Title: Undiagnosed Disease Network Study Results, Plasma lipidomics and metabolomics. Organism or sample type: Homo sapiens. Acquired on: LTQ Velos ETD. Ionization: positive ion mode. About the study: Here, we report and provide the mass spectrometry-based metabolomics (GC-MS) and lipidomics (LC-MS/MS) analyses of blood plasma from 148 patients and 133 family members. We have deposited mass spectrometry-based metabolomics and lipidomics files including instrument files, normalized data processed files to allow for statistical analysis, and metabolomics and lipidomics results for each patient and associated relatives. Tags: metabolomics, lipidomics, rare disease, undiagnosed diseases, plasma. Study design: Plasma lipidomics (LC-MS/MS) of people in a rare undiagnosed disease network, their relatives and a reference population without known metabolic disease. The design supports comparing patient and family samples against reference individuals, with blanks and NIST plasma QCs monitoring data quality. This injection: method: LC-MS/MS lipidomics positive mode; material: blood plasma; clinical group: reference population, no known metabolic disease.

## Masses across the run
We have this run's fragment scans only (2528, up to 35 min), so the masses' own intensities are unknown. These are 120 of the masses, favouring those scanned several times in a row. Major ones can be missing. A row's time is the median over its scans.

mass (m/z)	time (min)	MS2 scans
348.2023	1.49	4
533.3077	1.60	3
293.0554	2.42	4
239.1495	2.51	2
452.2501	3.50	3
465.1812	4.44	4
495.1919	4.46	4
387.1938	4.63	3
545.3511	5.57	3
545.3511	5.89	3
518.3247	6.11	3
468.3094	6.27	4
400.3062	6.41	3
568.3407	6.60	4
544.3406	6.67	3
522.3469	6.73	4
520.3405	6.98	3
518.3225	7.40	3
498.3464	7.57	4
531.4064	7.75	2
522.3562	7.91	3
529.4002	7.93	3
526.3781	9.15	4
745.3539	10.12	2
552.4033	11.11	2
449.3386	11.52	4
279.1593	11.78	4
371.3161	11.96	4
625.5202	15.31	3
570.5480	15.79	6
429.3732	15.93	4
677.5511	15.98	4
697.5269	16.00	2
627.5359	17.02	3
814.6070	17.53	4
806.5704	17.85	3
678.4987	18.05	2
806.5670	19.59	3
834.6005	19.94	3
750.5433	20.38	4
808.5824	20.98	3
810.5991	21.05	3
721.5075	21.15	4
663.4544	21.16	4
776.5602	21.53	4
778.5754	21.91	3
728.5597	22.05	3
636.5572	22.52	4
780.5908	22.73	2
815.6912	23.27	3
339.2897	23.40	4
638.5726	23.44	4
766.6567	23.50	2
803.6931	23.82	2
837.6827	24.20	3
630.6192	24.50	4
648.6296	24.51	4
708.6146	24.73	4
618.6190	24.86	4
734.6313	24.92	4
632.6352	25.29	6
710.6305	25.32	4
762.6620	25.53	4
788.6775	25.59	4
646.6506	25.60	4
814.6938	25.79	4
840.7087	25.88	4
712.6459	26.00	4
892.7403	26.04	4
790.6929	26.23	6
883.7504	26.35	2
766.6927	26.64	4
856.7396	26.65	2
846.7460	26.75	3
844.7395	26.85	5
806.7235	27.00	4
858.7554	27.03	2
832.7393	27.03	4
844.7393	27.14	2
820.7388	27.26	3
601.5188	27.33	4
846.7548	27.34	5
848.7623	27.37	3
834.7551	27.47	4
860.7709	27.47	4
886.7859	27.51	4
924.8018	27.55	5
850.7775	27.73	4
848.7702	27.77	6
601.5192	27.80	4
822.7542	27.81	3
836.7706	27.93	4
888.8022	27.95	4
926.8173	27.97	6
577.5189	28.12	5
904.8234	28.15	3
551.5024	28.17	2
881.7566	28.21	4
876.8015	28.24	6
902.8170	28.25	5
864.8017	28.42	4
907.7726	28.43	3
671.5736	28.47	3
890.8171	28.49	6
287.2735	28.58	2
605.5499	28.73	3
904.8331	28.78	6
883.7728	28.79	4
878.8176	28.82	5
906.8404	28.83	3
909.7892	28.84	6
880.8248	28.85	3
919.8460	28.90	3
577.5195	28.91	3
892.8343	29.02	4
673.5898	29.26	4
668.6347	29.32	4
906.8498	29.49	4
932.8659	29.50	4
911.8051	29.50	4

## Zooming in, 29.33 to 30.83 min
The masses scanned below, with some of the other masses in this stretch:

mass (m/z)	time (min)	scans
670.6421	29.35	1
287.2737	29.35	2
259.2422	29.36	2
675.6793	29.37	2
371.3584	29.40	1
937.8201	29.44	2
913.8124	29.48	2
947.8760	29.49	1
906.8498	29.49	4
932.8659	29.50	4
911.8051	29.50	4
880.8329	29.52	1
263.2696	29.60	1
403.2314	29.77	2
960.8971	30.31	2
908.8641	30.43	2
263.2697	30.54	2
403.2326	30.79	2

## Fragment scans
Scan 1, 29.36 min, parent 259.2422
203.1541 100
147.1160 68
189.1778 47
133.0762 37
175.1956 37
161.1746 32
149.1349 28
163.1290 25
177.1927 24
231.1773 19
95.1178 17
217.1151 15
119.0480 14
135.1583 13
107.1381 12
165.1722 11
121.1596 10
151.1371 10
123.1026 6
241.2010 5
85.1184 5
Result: The ion is C19H31+. A better scan would help confirm this. Much of the strong signal is not assigned to this ion.

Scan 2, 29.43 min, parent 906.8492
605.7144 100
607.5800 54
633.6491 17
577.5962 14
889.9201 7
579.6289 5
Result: Ion formula probably C57H112NO6+. A better scan would help confirm this.

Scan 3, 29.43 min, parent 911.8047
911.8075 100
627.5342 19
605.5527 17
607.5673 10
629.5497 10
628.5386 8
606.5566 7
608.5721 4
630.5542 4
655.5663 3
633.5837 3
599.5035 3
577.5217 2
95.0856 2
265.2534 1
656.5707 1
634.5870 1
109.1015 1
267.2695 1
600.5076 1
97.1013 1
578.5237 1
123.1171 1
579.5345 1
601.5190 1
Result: Likely formula C57H108O6 ([M+Na]+, ion C57H108NaO6+). Estimated probability 0.87. Likely class: Glycerolipids.
Fragment ions: 95.0856 = C7H11+ | 97.1013 = C7H13+ | 109.1015 = C8H13+ | 123.1171 = C9H15+ | 265.2534 = C18H33O+ | 267.2695 = C18H35O+ | 577.5217 = C37H69O4+ | 599.5035 = C37H68NaO4+ | 605.5527 = C39H73O4+ | 627.5342 = C39H72NaO4+ | 633.5837 = C41H77O4+ | 655.5663 = C41H76NaO4+ | 911.8075 = precursor

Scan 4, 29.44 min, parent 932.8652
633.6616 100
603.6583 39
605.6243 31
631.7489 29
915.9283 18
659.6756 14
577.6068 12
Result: Ion formula probably C59H114NO6+. A better scan would help confirm this.

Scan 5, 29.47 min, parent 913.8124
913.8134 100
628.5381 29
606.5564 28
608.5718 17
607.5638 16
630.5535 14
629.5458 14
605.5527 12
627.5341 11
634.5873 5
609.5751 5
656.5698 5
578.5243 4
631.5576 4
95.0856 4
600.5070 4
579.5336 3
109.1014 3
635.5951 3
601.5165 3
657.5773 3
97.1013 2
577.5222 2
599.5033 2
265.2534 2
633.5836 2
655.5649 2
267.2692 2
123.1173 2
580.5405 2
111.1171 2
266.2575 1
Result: Ion formula probably C59H107O6+. What was isolated is the M+2 isotope of that ion.

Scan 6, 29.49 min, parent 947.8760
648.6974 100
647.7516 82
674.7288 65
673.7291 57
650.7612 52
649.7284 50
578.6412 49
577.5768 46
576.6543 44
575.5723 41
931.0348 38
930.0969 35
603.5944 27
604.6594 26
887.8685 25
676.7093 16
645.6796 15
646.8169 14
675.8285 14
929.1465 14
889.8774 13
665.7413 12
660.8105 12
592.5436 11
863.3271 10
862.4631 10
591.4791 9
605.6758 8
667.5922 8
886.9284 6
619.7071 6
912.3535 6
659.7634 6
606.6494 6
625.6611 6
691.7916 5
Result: Ion formula probably C59H115N2O6+. A better scan would help confirm this.

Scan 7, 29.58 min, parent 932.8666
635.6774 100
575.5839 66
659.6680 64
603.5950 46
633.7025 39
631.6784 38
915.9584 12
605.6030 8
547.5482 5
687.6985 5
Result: Ion formula probably C59H114NO6+.

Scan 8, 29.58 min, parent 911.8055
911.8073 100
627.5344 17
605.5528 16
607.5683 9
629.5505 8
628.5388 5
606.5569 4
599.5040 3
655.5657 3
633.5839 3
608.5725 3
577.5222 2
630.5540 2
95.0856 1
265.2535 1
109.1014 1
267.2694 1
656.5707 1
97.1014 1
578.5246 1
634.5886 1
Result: Likely formula C57H108O6 ([M+Na]+, ion C57H108NaO6+). Estimated probability 0.87. Likely class: Glycerolipids.
Fragment ions: 95.0856 = C7H11+ | 97.1014 = C7H13+ | 109.1014 = C8H13+ | 265.2535 = C18H33O+ | 267.2694 = C18H35O+ | 577.5222 = C37H69O4+ | 599.5040 = C37H68NaO4+ | 605.5528 = C39H73O4+ | 607.5683 = C39H75O4+ | 627.5344 = C39H72NaO4+ | 633.5839 = C41H77O4+ | 655.5657 = C41H76NaO4+ | 911.8073 = precursor

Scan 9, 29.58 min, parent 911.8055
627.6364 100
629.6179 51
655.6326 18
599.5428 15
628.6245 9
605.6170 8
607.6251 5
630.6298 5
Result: The ion is C57H108NaO6+. A better scan would help confirm this.

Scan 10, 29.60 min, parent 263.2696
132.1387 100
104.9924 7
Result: Ion formula probably C14H35N2O2+. Estimated probability 0.74.
Fragment ions: 132.1387 = C7H18NO+

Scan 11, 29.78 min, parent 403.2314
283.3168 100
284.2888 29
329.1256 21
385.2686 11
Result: Ion formula probably C20H35O8+. A better scan would help confirm this. Much of the strong signal is not assigned to this ion.

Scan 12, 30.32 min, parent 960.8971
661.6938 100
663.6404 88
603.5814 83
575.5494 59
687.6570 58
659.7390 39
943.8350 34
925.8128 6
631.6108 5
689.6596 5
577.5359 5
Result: The ion is C61H118NO6+. A better scan would help confirm this.

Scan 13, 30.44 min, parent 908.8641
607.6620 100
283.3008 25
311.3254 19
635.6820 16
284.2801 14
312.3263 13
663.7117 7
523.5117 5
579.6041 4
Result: The ion is C57H114NO6+. A better scan would help confirm this. Estimated probability 0.98.
Fragment ions: 283.3008 = C19H39O+ | 312.3263 = C20H42NO+

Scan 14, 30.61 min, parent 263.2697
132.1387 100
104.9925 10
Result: Ion formula probably C14H35N2O2+. Estimated probability 0.74.
Fragment ions: 132.1387 = C7H18NO+

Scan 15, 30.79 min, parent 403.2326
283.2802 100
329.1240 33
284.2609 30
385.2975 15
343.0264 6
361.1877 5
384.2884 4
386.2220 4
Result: Ion formula probably C20H35O8+. A better scan would help confirm this. Much of the strong signal is not assigned to this ion.

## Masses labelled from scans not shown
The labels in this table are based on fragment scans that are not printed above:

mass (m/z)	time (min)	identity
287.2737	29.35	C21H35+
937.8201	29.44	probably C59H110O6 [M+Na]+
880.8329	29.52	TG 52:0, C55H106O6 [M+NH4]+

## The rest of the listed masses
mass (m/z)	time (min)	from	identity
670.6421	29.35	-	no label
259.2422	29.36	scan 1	probably C19H31+ (the spectrum may be mixed)
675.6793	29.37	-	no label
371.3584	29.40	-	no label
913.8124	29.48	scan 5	perhaps an isotope peak of C59H107O6+
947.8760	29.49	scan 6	tentatively C59H115N2O6+
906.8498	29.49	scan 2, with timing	probably [M+NH4]+ of the molecule that gives 911.8051 (C57H108O6)
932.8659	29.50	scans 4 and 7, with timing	probably [M+NH4]+ of the molecule that gives 937.8201 (C59H110O6)
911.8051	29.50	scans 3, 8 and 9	probably C57H108O6 [M+Na]+
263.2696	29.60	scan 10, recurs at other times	tentatively C14H35N2O2+ (perhaps background, or a peak's tail)
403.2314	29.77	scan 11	tentatively C20H35O8+ (the spectrum may be mixed)
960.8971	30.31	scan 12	probably C61H118NO6+
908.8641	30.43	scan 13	probably C57H114NO6+
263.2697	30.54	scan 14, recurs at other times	tentatively C14H35N2O2+ (perhaps background, or a peak's tail)
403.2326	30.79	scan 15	tentatively C20H35O8+ (the spectrum may be mixed)

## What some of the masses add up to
- At 29.44 min, 2 masses probably come from one molecule, C59H110O6: 937.8201 [M+Na]+ and 932.8659 [M+NH4]+.
- At 29.50 min, 2 masses probably come from one molecule, C57H108O6: 911.8051 [M+Na]+ and 906.8498 [M+NH4]+.